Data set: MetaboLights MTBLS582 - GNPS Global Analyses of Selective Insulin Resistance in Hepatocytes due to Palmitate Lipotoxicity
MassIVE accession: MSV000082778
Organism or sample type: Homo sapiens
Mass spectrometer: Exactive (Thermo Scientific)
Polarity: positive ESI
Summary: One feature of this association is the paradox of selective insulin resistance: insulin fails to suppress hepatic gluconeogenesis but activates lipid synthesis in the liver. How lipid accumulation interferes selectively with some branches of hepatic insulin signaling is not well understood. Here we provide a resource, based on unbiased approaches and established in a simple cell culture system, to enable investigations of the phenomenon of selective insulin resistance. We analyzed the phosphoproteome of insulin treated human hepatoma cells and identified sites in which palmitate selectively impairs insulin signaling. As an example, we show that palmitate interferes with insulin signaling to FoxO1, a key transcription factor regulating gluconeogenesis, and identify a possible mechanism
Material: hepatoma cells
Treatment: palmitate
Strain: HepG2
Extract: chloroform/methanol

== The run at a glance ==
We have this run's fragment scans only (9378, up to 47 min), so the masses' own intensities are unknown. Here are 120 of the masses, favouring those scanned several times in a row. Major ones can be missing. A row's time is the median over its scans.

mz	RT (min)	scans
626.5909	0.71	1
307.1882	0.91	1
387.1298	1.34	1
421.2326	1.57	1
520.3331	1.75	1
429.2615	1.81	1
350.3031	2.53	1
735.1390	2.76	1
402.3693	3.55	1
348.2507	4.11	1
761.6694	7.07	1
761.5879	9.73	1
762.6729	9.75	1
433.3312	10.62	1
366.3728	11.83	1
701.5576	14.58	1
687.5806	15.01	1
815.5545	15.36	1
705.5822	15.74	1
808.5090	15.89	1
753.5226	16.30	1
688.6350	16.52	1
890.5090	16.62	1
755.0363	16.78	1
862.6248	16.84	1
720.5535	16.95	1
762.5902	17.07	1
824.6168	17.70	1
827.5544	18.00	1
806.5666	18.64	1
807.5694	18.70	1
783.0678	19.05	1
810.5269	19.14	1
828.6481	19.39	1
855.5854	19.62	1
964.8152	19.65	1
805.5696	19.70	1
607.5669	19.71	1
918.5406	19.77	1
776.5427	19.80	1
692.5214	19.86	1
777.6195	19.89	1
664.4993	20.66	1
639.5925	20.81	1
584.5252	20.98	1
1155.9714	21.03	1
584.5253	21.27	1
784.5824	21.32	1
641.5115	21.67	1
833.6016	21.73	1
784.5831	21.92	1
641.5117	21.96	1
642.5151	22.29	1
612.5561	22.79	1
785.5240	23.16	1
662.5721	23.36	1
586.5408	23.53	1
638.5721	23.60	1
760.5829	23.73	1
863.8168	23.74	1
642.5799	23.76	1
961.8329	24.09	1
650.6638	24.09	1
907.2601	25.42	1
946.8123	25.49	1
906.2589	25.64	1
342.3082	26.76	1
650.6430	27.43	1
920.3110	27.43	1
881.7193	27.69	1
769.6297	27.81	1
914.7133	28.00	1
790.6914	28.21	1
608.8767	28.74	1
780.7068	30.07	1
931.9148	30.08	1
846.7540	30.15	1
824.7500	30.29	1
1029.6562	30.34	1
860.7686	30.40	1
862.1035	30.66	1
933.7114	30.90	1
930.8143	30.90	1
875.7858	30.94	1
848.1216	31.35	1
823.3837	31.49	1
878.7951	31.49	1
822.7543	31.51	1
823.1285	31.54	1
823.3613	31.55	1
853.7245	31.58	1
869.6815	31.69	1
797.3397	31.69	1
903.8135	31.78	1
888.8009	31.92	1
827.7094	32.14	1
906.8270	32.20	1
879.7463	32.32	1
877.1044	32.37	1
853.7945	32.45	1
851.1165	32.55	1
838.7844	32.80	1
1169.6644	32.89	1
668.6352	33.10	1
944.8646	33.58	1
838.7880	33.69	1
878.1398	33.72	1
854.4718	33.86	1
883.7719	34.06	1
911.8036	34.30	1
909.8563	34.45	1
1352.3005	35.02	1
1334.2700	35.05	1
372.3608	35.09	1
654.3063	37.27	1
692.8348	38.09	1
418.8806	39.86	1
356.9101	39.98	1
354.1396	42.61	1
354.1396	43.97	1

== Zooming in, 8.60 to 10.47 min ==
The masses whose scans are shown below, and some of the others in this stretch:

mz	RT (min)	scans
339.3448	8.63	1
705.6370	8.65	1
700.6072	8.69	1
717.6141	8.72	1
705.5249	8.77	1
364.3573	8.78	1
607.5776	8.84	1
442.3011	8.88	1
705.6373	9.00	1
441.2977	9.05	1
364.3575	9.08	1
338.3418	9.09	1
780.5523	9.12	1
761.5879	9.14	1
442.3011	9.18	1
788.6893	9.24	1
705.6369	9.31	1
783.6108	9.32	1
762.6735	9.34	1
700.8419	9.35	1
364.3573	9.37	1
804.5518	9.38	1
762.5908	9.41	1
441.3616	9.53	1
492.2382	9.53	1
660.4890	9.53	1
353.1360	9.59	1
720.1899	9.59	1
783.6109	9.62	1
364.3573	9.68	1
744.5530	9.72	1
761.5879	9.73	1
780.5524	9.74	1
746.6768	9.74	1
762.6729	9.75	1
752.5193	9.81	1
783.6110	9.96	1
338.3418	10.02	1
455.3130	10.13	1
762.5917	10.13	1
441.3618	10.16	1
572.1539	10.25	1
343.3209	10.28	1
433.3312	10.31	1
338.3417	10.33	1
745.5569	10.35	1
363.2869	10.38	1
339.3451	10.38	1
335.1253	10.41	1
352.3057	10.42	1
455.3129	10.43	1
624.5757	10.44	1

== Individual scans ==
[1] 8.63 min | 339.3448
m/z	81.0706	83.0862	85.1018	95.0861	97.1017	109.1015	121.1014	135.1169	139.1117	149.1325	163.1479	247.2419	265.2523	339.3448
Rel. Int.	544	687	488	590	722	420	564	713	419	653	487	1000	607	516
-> Ion formula C22H44NO+; adduct and structure open. What was isolated is the M+1 isotope of that ion. (p = 0.92)

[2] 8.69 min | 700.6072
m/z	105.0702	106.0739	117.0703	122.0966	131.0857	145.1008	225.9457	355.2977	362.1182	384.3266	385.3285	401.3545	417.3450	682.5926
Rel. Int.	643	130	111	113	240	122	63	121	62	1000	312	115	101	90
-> By mass alone: 131.0857 C10H11+, 122.0966 C8H12N+, 117.0703 C9H9+, 105.0702 C8H9+.

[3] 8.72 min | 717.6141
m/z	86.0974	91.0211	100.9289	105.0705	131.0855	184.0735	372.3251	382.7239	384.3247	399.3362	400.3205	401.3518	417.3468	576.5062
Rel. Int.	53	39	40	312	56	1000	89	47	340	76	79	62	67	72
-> By mass alone: 131.0855 C10H11+, 105.0705 C8H9+.

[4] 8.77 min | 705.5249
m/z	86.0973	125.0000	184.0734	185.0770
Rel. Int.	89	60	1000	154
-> Probably PC 30:1, C38H74NO8P, as [M+H]+. What was isolated is the M+1 isotope of that ion. (p = 0.72)

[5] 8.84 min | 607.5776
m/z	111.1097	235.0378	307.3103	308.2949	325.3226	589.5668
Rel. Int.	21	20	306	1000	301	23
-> Ion formula probably C38H75N2O3+.

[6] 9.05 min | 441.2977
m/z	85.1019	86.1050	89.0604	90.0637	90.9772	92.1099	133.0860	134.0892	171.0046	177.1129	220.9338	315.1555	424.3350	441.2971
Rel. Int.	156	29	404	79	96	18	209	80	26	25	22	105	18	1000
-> [M+Na]+ of C26H42O4; a weak lead is Diisononyl phthalate, CC(C)CCCCCCOC(=O)c1ccccc1C(=O)OCCCCCCC(C)C or something close to it. (p = 0.56).
Candidates for C26H42O4 [M+Na]+, with the chance of each: Diisononyl phthalate, CC(C)CCCCCCOC(=O)c1ccccc1C(=O)OCCCCCCC(C)C: 0.12; something else: 0.88
Annotated peaks: m/z 85.1019 C6H13+; m/z 441.2971 C26H42NaO4+ (precursor)

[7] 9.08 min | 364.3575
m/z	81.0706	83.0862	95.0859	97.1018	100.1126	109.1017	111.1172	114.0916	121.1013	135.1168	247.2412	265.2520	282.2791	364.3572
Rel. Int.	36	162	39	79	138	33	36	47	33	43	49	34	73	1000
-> C24H46NO+; most likely C24H45NO as [M+H]+. No structure assigned. (p = 0.87).
Annotated peaks: m/z 81.0706 C6H9+; m/z 83.0862 C6H11+; m/z 95.0859 C7H11+; m/z 97.1018 C7H13+; m/z 100.1126 C6H14N+; m/z 109.1017 C8H13+; m/z 111.1172 C8H15+; m/z 114.0916 C6H12NO+; m/z 121.1013 C9H13+; m/z 135.1168 C10H15+; m/z 364.3572 C24H46NO+ (precursor)

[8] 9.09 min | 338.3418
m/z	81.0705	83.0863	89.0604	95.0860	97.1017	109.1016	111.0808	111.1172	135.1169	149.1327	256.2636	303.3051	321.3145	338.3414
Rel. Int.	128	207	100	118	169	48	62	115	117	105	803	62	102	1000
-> C22H44NO+; most likely C22H43NO as [M+H]+. No structure assigned. A better scan would help confirm this. (p = 0.85).
Annotated peaks: m/z 81.0705 C6H9+; m/z 83.0863 C6H11+; m/z 95.0860 C7H11+; m/z 97.1017 C7H13+; m/z 109.1016 C8H13+; m/z 111.0808 C7H11O+; m/z 111.1172 C8H15+; m/z 135.1169 C10H15+; m/z 149.1327 C11H17+; m/z 256.2636 C16H34NO+ (C6H10 lost); m/z 303.3051 C22H39+ (H2O + NH3 lost); m/z 338.3414 C22H44NO+ (precursor)

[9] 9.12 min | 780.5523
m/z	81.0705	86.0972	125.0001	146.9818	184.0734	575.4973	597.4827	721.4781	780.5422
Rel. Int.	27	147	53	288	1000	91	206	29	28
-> Ion formula C42H80NNaO8P+; adduct and structure open. (p = 0.99). Likely class: Glycerophospholipids.
Annotated peaks: m/z 86.0972 C5H12N+; m/z 146.9818 C2H5NaO4P+

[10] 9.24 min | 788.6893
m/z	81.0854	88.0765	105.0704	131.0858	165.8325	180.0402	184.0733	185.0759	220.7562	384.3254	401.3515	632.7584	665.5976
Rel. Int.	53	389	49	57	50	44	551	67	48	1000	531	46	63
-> By mass alone: 131.0858 C10H11+, 88.0765 C4H10NO+.

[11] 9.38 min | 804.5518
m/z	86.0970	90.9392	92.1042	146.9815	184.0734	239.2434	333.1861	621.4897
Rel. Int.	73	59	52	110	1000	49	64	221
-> Lipid PC 38:7 (C46H78NO8P, [M+H]+); chains and positions are not fixed. (p = 0.91).
Annotated peaks: m/z 86.0970 C5H12N+; m/z 184.0734 C5H15NO4P+; m/z 333.1861 C23H25O2+

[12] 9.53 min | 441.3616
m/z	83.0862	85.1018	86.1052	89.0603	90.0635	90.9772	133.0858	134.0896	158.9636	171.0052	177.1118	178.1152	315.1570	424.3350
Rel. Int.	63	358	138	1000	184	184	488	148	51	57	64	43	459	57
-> C22H50NO7+; most likely C22H46O7 as [M+NH4]+. No structure assigned. (p = 0.93) Likely class: Organooxygen compounds. What was isolated is the M+1 isotope of that ion.

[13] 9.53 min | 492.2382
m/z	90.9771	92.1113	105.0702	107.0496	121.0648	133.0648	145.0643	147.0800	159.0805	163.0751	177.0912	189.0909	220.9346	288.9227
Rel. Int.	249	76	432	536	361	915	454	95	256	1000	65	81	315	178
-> By mass alone: 107.0496 C7H7O+, 105.0702 C8H9+.

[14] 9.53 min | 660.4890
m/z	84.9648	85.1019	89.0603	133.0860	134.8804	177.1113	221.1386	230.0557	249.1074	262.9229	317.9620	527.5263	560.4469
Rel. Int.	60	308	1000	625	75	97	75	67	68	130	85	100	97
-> Ion formula probably C32H70NO12+. The call may need more than this one scan. (p = 0.67).
Annotated peaks: m/z 85.1019 C6H13+; m/z 89.0603 C4H9O2+; m/z 133.0860 C6H13O3+; m/z 221.1386 C10H21O5+

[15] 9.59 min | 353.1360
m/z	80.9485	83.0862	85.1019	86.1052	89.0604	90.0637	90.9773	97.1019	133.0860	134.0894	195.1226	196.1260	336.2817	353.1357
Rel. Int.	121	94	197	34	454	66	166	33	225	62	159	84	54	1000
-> By mass alone: 133.0860 C6H13O3+, 97.1019 C7H13+, 89.0604 C4H9O2+, 85.1019 C6H13+, 83.0862 C6H11+. Commonly read as 133.0860 (polyethylene glycol unit), 89.0604 (polyethylene glycol unit), though other structures fit.

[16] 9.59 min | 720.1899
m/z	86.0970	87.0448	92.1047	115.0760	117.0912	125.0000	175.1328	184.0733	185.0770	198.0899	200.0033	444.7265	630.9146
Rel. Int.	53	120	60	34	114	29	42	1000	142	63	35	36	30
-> By mass alone: 117.0912 C6H13O2+, 87.0448 C4H7O2+, 86.0970 C5H12N+.

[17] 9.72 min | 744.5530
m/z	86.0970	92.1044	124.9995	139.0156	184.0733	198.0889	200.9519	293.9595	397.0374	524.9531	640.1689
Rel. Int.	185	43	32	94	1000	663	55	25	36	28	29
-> Ion formula C41H79NO8P+; adduct and structure open. (p = 0.97).
Annotated peaks: m/z 86.0970 C5H12N+; m/z 139.0156 C3H8O4P+; m/z 184.0733 C5H15NO4P+; m/z 198.0889 C6H17NO4P+

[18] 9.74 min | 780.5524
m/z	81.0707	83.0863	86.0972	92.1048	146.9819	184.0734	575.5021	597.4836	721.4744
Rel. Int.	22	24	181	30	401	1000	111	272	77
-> Ion formula C42H80NNaO8P+; adduct and structure open. (p = 0.99). Likely class: Glycerophospholipids.
Annotated peaks: m/z 86.0972 C5H12N+; m/z 146.9819 C2H5NaO4P+; m/z 575.5021 C35H68NaO4+

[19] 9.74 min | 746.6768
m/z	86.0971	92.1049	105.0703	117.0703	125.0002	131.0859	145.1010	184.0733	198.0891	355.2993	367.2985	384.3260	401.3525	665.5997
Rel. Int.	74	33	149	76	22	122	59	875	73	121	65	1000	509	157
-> By mass alone: 131.0859 C10H11+, 117.0703 C9H9+, 105.0703 C8H9+, 86.0971 C5H12N+.

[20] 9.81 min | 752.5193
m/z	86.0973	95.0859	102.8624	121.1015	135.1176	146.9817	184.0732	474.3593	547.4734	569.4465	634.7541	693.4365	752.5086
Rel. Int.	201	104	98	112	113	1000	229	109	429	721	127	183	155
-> Ion formula C40H76NNaO8P+; adduct and structure open. (p = 0.93).
Annotated peaks: m/z 86.0973 C5H12N+; m/z 95.0859 C7H11+; m/z 121.1015 C9H13+; m/z 135.1176 C10H15+; m/z 146.9817 C2H5NaO4P+; m/z 474.3593 C29H48NO4+

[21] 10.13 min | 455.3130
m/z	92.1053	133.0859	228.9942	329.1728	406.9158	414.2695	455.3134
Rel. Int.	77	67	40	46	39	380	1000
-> Ion formula probably C27H44NaO4+. This ion alone may not settle the call.

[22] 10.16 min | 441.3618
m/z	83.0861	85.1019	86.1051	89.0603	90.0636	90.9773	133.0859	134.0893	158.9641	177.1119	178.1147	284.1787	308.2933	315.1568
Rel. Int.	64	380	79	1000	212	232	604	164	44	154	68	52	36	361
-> C22H50NO7+; most likely C22H46O7 as [M+NH4]+. No structure assigned. (p = 0.89) Likely class: Organooxygen compounds. What was isolated is the M+1 isotope of that ion.

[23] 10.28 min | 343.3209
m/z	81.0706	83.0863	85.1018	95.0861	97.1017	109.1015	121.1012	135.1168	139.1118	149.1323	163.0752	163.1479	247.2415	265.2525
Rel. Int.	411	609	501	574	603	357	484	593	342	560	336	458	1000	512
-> C21H43O3+; most likely C21H42O3 as [M+H]+. No structure assigned. (p = 0.99). Likely class: Fatty Acyls.
Annotated peaks: m/z 81.0706 C6H9+; m/z 83.0863 C6H11+; m/z 85.1018 C6H13+; m/z 95.0861 C7H11+; m/z 97.1017 C7H13+; m/z 109.1015 C8H13+; m/z 121.1012 C9H13+; m/z 135.1168 C10H15+; m/z 139.1118 C9H15O+; m/z 149.1323 C11H17+; m/z 163.1479 C12H19+

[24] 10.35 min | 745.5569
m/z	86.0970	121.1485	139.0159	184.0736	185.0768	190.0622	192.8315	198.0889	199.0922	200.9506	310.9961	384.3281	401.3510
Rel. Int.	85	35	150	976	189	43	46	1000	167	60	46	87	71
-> Ion formula probably C41H79NO8P+.

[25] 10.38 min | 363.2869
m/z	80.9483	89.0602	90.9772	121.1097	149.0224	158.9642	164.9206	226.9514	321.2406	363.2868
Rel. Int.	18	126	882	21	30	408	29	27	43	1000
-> Ion formula C21H40NaO3+; adduct and structure open. This ion alone may not settle the call. Much of the strong signal is not assigned to this ion.

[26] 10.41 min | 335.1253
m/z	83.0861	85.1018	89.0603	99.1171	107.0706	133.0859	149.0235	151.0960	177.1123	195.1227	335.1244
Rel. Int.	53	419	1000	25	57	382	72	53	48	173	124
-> [M+Na]+ of C19H20O4; a weak lead is c1cc(OCC2CO2)ccc1Cc1ccc(OCC2CO2)cc1 or something close to it. This ion alone may not settle the call. (p = 0.52).
Annotated peaks: m/z 83.0861 C6H11+; m/z 85.1018 C6H13+; m/z 107.0706 C4H11O3+; m/z 149.0235 C8H5O3+; m/z 335.1244 C19H20NaO4+ (precursor)

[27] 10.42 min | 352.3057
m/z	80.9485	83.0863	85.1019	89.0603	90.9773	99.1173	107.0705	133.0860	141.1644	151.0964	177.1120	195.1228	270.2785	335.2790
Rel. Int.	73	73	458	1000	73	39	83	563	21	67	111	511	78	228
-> C18H42NO5+; most likely C18H38O5 as [M+NH4]+. No structure assigned. (p = 0.98). Likely class: Organooxygen compounds.
Candidates for C18H38O5 [M+NH4]+, with the chance of each: 2-[2-[2-(2-decoxyethoxy)ethoxy]ethoxy]ethanol, CCCCCCCCCCOCCOCCOCCOCCO: 0.20; 2-[2-[2-[2-(8-methylnonoxy)ethoxy]ethoxy]ethoxy]ethanol, CC(C)CCCCCCCOCCOCCOCCOCCO: 0.05; something else: 0.75
Annotated peaks: m/z 83.0863 C6H11+; m/z 85.1019 C6H13+; m/z 107.0705 C4H11O3+; m/z 151.0964 C6H15O4+; m/z 195.1228 C8H19O5+

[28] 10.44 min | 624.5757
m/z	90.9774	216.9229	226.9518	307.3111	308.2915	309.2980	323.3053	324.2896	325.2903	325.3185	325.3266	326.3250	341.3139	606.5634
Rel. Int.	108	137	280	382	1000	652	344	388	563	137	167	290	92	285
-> Ion formula C38H75N2O4+; adduct and structure open. What was isolated is the M+1 isotope of that ion.

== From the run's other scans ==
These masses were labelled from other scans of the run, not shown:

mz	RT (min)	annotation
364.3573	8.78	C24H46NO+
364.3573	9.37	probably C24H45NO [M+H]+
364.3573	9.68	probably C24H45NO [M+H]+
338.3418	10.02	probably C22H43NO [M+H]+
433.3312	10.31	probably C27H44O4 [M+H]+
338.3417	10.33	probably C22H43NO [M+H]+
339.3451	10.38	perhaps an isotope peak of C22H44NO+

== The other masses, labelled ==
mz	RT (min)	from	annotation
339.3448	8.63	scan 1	perhaps an isotope peak of C22H44NO+
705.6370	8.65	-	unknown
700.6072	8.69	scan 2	unknown
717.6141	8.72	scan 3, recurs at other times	unknown (perhaps background, or a peak's tail)
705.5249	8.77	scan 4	perhaps an isotope peak of C38H75NO8P+
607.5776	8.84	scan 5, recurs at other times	tentatively C38H75N2O3+ (perhaps background, or a peak's tail)
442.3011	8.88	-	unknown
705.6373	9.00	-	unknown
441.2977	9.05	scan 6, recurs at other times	tentatively Diisononyl phthalate or an isomer, C26H42O4 [M+Na]+, usually a lab contaminant (perhaps background, or a peak's tail)
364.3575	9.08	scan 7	probably C24H45NO [M+H]+
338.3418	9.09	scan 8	probably C22H43NO [M+H]+
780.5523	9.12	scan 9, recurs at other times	C42H80NNaO8P+ (perhaps background, or a peak's tail)
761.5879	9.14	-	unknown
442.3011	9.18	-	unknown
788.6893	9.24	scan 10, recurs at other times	unknown (perhaps background, or a peak's tail)
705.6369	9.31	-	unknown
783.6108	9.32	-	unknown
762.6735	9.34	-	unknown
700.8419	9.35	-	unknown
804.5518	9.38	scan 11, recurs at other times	PC 38:7, C46H78NO8P [M+H]+ (perhaps background, or a peak's tail)
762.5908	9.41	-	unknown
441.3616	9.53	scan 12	perhaps an isotope peak of C22H50NO7+
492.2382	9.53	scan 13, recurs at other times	unknown (perhaps background, or a peak's tail)
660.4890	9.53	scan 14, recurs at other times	tentatively C32H70NO12+ (perhaps background, or a peak's tail)
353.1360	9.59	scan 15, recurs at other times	unknown (perhaps background, or a peak's tail)
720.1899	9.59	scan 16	unknown
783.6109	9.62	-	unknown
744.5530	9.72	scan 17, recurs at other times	C41H79NO8P+ (perhaps background, or a peak's tail)
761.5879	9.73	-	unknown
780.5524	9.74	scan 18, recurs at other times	C42H80NNaO8P+ (perhaps background, or a peak's tail)
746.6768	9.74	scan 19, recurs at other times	unknown (perhaps background, or a peak's tail)
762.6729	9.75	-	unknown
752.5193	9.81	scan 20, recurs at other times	C40H76NNaO8P+ (perhaps background, or a peak's tail)
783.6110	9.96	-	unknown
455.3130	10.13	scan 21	tentatively C27H44NaO4+
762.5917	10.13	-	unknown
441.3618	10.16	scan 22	perhaps an isotope peak of C22H50NO7+
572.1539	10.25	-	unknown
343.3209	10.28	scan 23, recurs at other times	probably C21H42O3 [M+H]+ (perhaps background, or a peak's tail)
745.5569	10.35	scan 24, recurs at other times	perhaps an isotope peak of C41H79NO8P+ (perhaps background, or a peak's tail)
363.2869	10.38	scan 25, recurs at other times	probably C21H40NaO3+ (the spectrum may be mixed) (perhaps background, or a peak's tail)
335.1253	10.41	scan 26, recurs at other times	tentatively c1cc(OCC2CO2)ccc1Cc1ccc(OCC2CO2)cc1 or an isomer, C19H20O4 [M+Na]+, usually a lab contaminant (perhaps background, or a peak's tail)
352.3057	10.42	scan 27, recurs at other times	probably C18H38O5 [M+NH4]+ (perhaps background, or a peak's tail)
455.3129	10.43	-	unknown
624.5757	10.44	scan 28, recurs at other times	perhaps an isotope peak of C38H75N2O4+ (perhaps background, or a peak's tail)